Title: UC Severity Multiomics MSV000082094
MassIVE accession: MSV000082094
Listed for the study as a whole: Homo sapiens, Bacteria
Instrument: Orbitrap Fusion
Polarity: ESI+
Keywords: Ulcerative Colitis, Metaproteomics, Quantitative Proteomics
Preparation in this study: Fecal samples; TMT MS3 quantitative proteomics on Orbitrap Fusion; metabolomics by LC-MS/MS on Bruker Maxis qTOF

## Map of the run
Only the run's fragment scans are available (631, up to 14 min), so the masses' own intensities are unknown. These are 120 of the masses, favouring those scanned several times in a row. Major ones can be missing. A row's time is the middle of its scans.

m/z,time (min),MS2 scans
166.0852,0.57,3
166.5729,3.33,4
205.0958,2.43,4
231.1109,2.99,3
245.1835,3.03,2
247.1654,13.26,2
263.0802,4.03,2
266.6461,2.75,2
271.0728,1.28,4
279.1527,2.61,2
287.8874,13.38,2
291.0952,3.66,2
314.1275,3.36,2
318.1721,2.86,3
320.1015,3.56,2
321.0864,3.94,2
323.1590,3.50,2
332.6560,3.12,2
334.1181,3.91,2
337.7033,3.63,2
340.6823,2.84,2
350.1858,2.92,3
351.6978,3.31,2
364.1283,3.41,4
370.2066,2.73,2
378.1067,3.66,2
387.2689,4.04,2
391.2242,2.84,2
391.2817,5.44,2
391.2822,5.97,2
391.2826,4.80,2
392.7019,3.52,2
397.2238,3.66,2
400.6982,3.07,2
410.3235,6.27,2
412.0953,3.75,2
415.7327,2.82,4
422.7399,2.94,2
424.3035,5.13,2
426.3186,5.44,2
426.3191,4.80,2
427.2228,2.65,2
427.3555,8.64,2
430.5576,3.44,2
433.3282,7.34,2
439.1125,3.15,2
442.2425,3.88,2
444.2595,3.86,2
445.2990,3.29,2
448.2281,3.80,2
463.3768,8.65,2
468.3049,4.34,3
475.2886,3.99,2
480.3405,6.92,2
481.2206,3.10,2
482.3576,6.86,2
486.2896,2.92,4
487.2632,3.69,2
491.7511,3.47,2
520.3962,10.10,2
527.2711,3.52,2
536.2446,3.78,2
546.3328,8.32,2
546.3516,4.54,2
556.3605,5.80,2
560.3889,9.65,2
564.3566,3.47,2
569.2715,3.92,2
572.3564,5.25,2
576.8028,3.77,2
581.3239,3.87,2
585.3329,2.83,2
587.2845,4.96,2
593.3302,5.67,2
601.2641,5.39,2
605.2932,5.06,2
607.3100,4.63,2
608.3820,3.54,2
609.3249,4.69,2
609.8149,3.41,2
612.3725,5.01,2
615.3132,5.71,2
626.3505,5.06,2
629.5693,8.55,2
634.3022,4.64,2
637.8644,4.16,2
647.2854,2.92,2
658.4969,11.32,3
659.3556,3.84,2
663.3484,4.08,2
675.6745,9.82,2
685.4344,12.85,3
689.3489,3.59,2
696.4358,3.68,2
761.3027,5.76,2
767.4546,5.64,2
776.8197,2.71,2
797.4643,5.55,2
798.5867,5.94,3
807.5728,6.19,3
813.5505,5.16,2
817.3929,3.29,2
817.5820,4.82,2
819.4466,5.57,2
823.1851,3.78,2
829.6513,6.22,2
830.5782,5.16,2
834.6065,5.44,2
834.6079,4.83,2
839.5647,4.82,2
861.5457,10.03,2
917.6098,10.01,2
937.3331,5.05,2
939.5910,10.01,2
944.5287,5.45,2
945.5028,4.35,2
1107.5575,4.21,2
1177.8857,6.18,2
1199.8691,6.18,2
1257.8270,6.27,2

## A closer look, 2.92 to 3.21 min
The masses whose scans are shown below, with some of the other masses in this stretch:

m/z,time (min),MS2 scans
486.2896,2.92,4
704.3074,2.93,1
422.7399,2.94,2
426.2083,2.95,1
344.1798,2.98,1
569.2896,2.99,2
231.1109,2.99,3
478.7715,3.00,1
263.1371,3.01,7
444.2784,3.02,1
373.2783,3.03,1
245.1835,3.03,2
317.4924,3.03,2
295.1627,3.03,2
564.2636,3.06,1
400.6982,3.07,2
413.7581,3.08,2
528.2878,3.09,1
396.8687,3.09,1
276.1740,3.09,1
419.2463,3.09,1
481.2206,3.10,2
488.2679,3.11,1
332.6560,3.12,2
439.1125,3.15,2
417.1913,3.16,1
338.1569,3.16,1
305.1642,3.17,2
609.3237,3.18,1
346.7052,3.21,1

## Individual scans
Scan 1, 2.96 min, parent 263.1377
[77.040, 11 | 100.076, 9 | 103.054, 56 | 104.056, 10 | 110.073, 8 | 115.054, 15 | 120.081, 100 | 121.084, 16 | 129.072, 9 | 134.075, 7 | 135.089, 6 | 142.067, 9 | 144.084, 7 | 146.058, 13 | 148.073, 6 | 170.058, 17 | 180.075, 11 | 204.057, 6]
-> Ion C14H19N2O3+, likely [M+H]+ of C14H18N2O3; structure open. Estimated probability 0.84. Likely class: Carboxylic acids and derivatives.
Fragment ions: 170.058 C11H8NO+; 120.081 C8H10N+ loss of C6H9NO3; 115.054 C9H7+ loss of C5H12N2O3; 103.054 C8H7+ loss of C6H12N2O3; 100.076 C5H10NO+ loss of C9H9NO2

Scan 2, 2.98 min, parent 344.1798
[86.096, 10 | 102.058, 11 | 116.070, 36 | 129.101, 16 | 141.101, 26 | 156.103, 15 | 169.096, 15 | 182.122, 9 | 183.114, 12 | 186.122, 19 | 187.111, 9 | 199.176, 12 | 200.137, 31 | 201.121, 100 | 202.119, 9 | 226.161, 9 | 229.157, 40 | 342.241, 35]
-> Tentative composition C15H26N3O6+. Estimated probability 0.78.
Fragment ions: 201.121 C9H17N2O3+ loss of C6H9NO3; 200.137 C9H18N3O2+ loss of C6H8O4; 187.111 C13H15O+; 186.122 C8H16N3O2+ loss of C7H10O4; 169.096 C8H13N2O2+ loss of C7H13NO4; 141.101 C7H13N2O+; 129.101 C6H13N2O+; 116.070 C5H10NO2+; 86.096 C5H12N+
Possible structures for C15H25N3O6 [M+H]+ (probability): Asp-Ile-Pro, CCC(C)C(NC(=O)C(N)CC(=O)O)C(=O)N1CCCC1C(=O)O: 12%; Asp-Leu-Pro, CC(C)CC(NC(=O)C(N)CC(=O)O)C(=O)N1CCCC1C(=O)O: 12%; Leu-Asp-Pro, CC(C)CC(N)C(=O)NC(CC(=O)O)C(=O)N1CCCC1C(=O)O: 7%; other: 69%

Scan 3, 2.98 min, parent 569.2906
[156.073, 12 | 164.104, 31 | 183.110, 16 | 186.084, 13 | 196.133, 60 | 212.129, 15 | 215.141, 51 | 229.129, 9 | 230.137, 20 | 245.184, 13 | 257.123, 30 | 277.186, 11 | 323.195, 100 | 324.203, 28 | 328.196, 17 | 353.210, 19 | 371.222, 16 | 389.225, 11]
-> Losses from the precursor: C6H12O6 to 389.225, C12H20O10 to 245.184. No formula scored well. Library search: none.

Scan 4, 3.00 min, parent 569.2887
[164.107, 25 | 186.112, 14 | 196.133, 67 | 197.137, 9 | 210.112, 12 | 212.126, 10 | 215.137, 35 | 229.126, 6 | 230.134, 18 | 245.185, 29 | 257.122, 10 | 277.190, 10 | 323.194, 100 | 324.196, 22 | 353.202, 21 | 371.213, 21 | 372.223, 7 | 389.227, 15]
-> Losses from the precursor: C6H12O6 to 389.227, C12H20O10 to 245.185. No formula scored well. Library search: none.

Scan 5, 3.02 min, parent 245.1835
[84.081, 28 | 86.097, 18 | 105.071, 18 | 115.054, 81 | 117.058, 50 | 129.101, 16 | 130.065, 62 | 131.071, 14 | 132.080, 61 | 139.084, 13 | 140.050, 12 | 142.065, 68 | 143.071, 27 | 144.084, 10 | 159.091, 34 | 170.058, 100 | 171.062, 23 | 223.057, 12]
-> No formula scored well. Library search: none.

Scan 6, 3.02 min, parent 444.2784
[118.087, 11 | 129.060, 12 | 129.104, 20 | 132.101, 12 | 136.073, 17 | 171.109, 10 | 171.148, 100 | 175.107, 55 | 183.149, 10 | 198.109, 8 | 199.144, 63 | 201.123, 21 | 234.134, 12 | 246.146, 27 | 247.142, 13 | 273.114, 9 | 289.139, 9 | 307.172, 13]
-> Ion C20H38N5O6+, likely [M+H]+ of C20H37N5O6; structure open. A better scan would help confirm this. Estimated probability 0.85.
Fragment ions: 289.139 C12H21N2O6+ loss of C8H17N3; 201.123 C9H17N2O3+; 199.144 C10H19N2O2+; 183.149 C10H19N2O+; 175.107 C7H15N2O3+; 171.148 C9H19N2O+; 132.101 C6H14NO2+; 118.087 C5H12NO2+
Possible structures for C20H37N5O6 [M+H]+ (probability): CC(NC(=O)C(NC(=O)C(N)C(C)C)C(C)C)C(=O)NCC(=O)NC(C(=O)O)C(C)C (in silico): 15%; other: 85%

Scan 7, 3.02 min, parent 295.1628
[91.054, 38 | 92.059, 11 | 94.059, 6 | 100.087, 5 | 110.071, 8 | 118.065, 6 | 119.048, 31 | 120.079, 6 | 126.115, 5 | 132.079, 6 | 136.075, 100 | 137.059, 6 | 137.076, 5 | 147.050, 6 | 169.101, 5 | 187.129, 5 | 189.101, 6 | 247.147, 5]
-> Ion C15H23N2O4+, likely [M+H]+ of C15H22N2O4; structure open. Estimated probability 0.92. Likely class: Carboxylic acids and derivatives.
Fragment ions: 189.101 C11H13N2O+ loss of C4H10O3; 169.101 C13H13+; 137.059 C8H9O2+ loss of C7H14N2O2; 136.075 C8H10NO+ loss of C7H13NO3; 132.079 C9H10N+ loss of C6H13NO4; 119.048 C8H7O+ loss of C7H16N2O3; 118.065 C8H8N+ loss of C7H15NO4; 91.054 C7H7+
Possible structures for C15H22N2O4 [M+H]+ (probability): H-Tyr-Ile-OH, CCC(C)C(NC(=O)C(N)Cc1ccc(O)cc1)C(=O)O: 6%; H-Tyr-Leu-OH, CC(C)CC(NC(=O)C(N)Cc1ccc(O)cc1)C(=O)O: 4%; H-Leu-Tyr-OH, CC(C)CC(N)C(=O)NC(Cc1ccc(O)cc1)C(=O)O: 4%; other: 86%

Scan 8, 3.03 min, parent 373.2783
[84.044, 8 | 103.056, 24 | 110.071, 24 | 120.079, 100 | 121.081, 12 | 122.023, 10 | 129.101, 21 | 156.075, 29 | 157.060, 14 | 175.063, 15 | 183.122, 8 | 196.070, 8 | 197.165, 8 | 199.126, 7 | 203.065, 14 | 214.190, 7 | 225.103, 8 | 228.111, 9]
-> [M+H]+ of C18H36N4O4; a weak lead is Leu-Lys-Leu, CC(C)CC(N)C(=O)NC(CCCCN)C(=O)NC(CC(C)C)C(=O)O or something close to it. A better scan would help confirm this. Estimated probability 0.51.
Fragment ions: 214.190 C11H24N3O+ loss of C7H13NO3; 197.165 C11H21N2O+ loss of C7H16N2O3; 196.070 C8H10N3O3+; 183.122 C8H15N4O+ loss of C10H22O3; 157.060 C6H9N2O3+; 156.075 C6H10N3O2+; 129.101 C6H13N2O+; 122.023 C6H4NO2+; 120.079 C8H10N+; 110.071 C5H8N3+; 84.044 C4H6NO+

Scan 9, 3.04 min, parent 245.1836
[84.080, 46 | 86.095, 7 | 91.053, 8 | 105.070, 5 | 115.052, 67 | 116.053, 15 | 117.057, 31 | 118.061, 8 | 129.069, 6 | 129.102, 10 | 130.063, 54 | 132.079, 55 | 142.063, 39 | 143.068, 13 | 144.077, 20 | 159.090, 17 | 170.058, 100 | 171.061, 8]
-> Fragments with one fitting formula: 86.095 C5H12N+, 84.080 C5H10N+. Possible markers: 84.080 (lysine or pipecolate immonium). No formula scored well. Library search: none.

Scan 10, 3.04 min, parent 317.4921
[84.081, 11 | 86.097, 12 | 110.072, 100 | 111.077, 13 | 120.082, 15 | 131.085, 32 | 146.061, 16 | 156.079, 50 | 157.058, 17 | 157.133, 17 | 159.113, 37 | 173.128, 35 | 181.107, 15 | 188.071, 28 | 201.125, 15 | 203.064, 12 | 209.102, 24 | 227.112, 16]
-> Fragments with one fitting formula: 86.097 C5H12N+, 84.081 C5H10N+. No formula scored well. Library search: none.

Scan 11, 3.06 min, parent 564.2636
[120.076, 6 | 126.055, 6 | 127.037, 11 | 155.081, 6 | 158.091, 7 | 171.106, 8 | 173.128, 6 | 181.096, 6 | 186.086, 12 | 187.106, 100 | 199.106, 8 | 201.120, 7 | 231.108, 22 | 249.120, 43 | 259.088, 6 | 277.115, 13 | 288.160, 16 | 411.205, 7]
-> Ion C26H38N5O9+, likely [M+H]+ of C26H37N5O9; structure open. Estimated probability 0.91. Likely class: Polypeptides. A better scan would help confirm this.
Fragment ions: 411.205 C15H31N4O9+ loss of C11H7N; 231.108 C8H15N4O4+; 199.106 C9H15N2O3+; 187.106 C8H15N2O3+; 186.086 C7H12N3O3+; 181.096 C9H13N2O2+; 173.128 C8H17N2O2+; 158.091 C6H12N3O2+; 155.081 C7H11N2O2+; 126.055 C6H8NO2+; 120.076 C3H10N3O2+
Possible structures for C26H37N5O9 [M+H]+ (probability): CC(NC(=O)C1CCCN1C(=O)C(NC(=O)C(Cc1ccccc1)NC(=O)C(N)CCC(=O)O)C(C)O)C(=O)O (in silico): 18%; other: 82%

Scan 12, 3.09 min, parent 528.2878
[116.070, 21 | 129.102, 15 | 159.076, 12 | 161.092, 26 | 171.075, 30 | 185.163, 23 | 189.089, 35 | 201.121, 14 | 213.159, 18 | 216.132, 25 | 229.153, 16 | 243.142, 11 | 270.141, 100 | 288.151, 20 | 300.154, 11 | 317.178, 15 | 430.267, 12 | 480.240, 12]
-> Fragments with one fitting formula: 116.070 C5H10NO2+. No formula scored well. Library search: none.

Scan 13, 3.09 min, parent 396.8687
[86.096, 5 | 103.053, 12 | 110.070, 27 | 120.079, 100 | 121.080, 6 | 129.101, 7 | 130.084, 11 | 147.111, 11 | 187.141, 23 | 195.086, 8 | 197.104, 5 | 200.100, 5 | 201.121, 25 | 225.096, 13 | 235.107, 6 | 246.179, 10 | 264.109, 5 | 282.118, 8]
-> Fragments with one fitting formula: 147.111 C6H15N2O2+, 86.096 C5H12N+. No formula scored well. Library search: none.

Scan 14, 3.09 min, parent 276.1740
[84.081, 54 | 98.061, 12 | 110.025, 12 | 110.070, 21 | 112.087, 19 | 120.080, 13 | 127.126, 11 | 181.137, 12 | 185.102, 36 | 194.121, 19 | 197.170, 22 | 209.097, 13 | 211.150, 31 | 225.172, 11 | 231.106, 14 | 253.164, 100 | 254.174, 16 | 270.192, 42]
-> Fragments with one fitting formula: 120.080 C8H10N+, 98.061 C5H8NO+, 84.081 C5H10N+. Possible markers: 84.081 (lysine or pipecolate immonium). No formula scored well. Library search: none.

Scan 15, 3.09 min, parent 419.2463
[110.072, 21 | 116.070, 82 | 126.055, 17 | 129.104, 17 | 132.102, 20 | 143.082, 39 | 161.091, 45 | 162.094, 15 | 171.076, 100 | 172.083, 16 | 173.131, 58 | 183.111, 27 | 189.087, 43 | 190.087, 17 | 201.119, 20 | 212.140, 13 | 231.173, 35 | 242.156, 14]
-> [M+H]+ of C18H34N4O7; a weak lead is CC(C)CC(NC(=O)C(NC(=O)C(NC(=O)C(N)CO)C(C)O)C(C)C)C(=O)O or something close to it. Estimated probability 0.51.
Fragment ions: 231.173 C16H23O+; 189.087 C7H13N2O4+; 183.111 C9H15N2O2+; 173.131 C13H17+; 171.076 C7H11N2O3+; 161.091 C6H13N2O3+; 143.082 C6H11N2O2+; 132.102 C6H14NO2+; 126.055 C6H8NO2+; 116.070 C5H10NO2+
Possible structures for C18H34N4O7 [M+H]+ (probability): CC(C)CC(NC(=O)C(NC(=O)C(NC(=O)C(N)CO)C(C)O)C(C)C)C(=O)O: 21%; CCC(C)C(NC(=O)C(NC(=O)C(NC(=O)C(N)CO)C(C)O)C(C)C)C(=O)O (in silico): 4%; other: 75%

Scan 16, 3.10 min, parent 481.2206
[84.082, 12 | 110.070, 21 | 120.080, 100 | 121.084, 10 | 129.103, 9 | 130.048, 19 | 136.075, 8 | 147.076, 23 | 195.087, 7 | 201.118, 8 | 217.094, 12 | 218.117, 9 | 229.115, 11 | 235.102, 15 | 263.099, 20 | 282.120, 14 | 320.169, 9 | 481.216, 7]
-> Fragments with one fitting formula: 129.103 C6H13N2O+, 120.080 C8H10N+. Possible markers: 120.080 (phenylalanine immonium). No formula scored well. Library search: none.

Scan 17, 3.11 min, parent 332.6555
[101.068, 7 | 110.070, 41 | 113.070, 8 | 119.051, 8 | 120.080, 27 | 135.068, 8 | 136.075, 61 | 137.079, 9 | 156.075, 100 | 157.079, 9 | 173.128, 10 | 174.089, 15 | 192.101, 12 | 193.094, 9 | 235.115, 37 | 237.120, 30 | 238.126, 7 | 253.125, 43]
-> Fragments with one fitting formula: 120.080 C8H10N+, 113.070 C5H9N2O+. Possible markers: 120.080 (phenylalanine immonium). No formula scored well. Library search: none.

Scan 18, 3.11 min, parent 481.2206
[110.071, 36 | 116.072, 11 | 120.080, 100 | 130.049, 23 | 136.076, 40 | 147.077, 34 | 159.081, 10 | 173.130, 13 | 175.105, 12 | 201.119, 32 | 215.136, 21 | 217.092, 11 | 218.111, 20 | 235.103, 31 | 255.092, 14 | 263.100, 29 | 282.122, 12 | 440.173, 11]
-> Fragments with one fitting formula: 136.076 C8H10NO+, 120.080 C8H10N+. Possible markers: 136.076 (tyrosine immonium), 120.080 (phenylalanine immonium). No formula scored well. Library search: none.

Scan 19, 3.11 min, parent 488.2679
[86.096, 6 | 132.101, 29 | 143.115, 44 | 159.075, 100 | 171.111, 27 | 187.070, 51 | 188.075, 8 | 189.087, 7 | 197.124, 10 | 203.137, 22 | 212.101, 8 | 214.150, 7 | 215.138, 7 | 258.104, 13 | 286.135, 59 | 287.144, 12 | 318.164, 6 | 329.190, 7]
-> Ion C21H38N5O8+, likely [M+H]+ of C21H37N5O8; structure open. Estimated probability 0.97.
Fragment ions: 329.190 C12H29N2O8+ loss of C9H9N3; 318.164 C13H24N3O6+ loss of C8H14N2O2; 287.144 C9H23N2O8+; 286.135 C7H20N5O7+; 215.138 C10H19N2O3+; 212.101 C9H14N3O3+; 197.124 C5H17N4O4+; 189.087 C7H13N2O4+; 187.070 C7H11N2O4+; 159.075 C6H11N2O3+; 132.101 C6H14NO2+; 86.096 C5H12N+
Possible structures for C21H37N5O8 [M+H]+ (probability): CC(C)CC(NC(=O)C(C)NC(=O)C(CC(=O)O)NC(=O)C(C)NC(=O)C(N)C(C)C)C(=O)O (in silico): 8%; CCC(C)C(NC(=O)C(C)NC(=O)C(CC(=O)O)NC(=O)C(C)NC(=O)C(N)C(C)C)C(=O)O (in silico): 3%; other: 89%

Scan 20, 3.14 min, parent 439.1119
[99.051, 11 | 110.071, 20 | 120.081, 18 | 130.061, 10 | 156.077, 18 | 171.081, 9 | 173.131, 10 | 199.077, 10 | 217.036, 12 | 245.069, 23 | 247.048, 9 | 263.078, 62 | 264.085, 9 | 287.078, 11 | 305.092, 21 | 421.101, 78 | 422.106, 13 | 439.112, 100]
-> Losses from the precursor: H2O to 421.101. Fragments with one fitting formula: 120.081 C8H10N+. Possible markers: 120.081 (phenylalanine immonium). Candidate ion formulas, none certain: C17H24N2NaO8S+ 0.28. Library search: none.

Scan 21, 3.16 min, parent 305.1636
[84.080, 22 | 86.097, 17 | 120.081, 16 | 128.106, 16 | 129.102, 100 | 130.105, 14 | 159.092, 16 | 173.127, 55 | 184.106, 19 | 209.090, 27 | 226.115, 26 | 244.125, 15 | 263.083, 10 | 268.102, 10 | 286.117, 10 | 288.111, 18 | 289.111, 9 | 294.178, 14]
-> Fragments with one fitting formula: 86.097 C5H12N+, 84.080 C5H10N+. Possible markers: 86.097 (leucine or isoleucine immonium), 84.080 (lysine or pipecolate immonium). No formula scored well. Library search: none.

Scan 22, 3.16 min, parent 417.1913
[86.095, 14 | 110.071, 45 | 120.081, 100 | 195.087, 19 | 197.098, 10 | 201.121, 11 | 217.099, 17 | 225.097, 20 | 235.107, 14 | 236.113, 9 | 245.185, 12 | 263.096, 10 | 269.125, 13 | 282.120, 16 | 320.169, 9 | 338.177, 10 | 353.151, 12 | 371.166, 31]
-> Fragments with one fitting formula: 120.081 C8H10N+, 86.095 C5H12N+. Possible markers: 120.081 (phenylalanine immonium). No formula scored well. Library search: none.

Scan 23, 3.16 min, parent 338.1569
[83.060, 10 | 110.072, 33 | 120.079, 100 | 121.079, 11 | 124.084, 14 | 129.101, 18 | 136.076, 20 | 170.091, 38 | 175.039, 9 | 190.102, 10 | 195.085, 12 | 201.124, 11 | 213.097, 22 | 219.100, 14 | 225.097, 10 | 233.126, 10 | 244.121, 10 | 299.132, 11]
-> Fragments with one fitting formula: 83.060 C4H7N2+. No formula scored well. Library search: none.

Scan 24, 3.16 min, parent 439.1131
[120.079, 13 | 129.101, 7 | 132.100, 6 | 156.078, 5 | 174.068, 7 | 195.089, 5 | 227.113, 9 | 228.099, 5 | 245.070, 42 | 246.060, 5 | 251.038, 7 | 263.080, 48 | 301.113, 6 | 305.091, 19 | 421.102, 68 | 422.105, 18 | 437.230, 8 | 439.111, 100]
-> Losses from the precursor: H2O to 421.102, C6H8O6 to 263.080. Candidate ion formulas, none certain: C22H19N2O8+ 0.20; C19H23N2O8S+ 0.10. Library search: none.

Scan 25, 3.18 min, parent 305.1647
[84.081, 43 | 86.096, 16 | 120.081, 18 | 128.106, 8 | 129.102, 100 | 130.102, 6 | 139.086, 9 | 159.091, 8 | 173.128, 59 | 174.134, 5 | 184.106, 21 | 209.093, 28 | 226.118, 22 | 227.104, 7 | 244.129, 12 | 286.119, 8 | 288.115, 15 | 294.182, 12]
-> Fragments with one fitting formula: 120.081 C8H10N+, 86.096 C5H12N+, 84.081 C5H10N+. Possible markers: 120.081 (phenylalanine immonium), 86.096 (leucine or isoleucine immonium), 84.081 (lysine or pipecolate immonium). No formula scored well. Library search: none.

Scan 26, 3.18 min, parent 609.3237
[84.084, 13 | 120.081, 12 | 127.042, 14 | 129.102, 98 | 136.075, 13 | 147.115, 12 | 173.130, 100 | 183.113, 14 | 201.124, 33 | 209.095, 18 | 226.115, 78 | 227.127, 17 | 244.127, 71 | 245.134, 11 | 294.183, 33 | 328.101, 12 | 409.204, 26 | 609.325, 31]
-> Ion C28H45N6O9+, likely [M+H]+ of C28H44N6O9; structure open. A better scan would help confirm this. Estimated probability 0.91.
Fragment ions: 609.325 C28H45N6O9+ (precursor); 294.183 C20H24NO+; 209.095 C15H13O+; 201.124 C9H17N2O3+; 183.113 C9H15N2O2+; 147.115 C11H15+; 136.075 C8H10NO+; 129.102 C6H13N2O+; 120.081 C8H10N+
Possible structures for C28H44N6O9 [M+H]+ (probability): CC(C)CC(NC(=O)C(N)CO)C(=O)NC(CC(=O)O)C(=O)NC(CCCCN)C(=O)NC(Cc1ccccc1)C(=O)O (in silico): 6%; CCC(C)C(NC(=O)C(N)CO)C(=O)NC(CC(=O)O)C(=O)NC(CCCCN)C(=O)NC(Cc1ccccc1)C(=O)O (in silico): 5%; other: 89%

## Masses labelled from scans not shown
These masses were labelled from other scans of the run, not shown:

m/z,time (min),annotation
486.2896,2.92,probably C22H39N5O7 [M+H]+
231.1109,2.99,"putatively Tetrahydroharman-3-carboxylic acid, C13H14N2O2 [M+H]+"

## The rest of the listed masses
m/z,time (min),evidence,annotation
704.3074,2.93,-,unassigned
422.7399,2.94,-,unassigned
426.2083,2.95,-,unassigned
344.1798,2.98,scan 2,tentatively C15H26N3O6+
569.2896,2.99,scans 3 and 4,unassigned
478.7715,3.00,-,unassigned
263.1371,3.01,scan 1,probably C14H18N2O3 [M+H]+
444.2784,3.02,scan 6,probably C20H37N5O6 [M+H]+
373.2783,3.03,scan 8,"tentatively Leu-Lys-Leu or an isomer, C18H36N4O4 [M+H]+"
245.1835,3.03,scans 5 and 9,unassigned
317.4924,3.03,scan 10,unassigned
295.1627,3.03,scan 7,probably C15H22N2O4 [M+H]+
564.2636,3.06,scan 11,probably C26H37N5O9 [M+H]+
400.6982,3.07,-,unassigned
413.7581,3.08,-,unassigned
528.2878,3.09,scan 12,unassigned
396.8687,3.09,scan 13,unassigned
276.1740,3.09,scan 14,unassigned
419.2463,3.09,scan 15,"tentatively CC(C)CC(NC(=O)C(NC(=O)C(NC(=O)C(N)CO)C(C)O)C(C)C)C(=O)O or an isomer, C18H34N4O7 [M+H]+"
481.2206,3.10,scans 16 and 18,unassigned
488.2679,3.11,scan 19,probably C21H37N5O8 [M+H]+
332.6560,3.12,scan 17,unassigned
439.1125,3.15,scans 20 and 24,unassigned
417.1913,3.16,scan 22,unassigned
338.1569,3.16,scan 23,unassigned
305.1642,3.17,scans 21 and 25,unassigned
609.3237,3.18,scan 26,probably C28H44N6O9 [M+H]+
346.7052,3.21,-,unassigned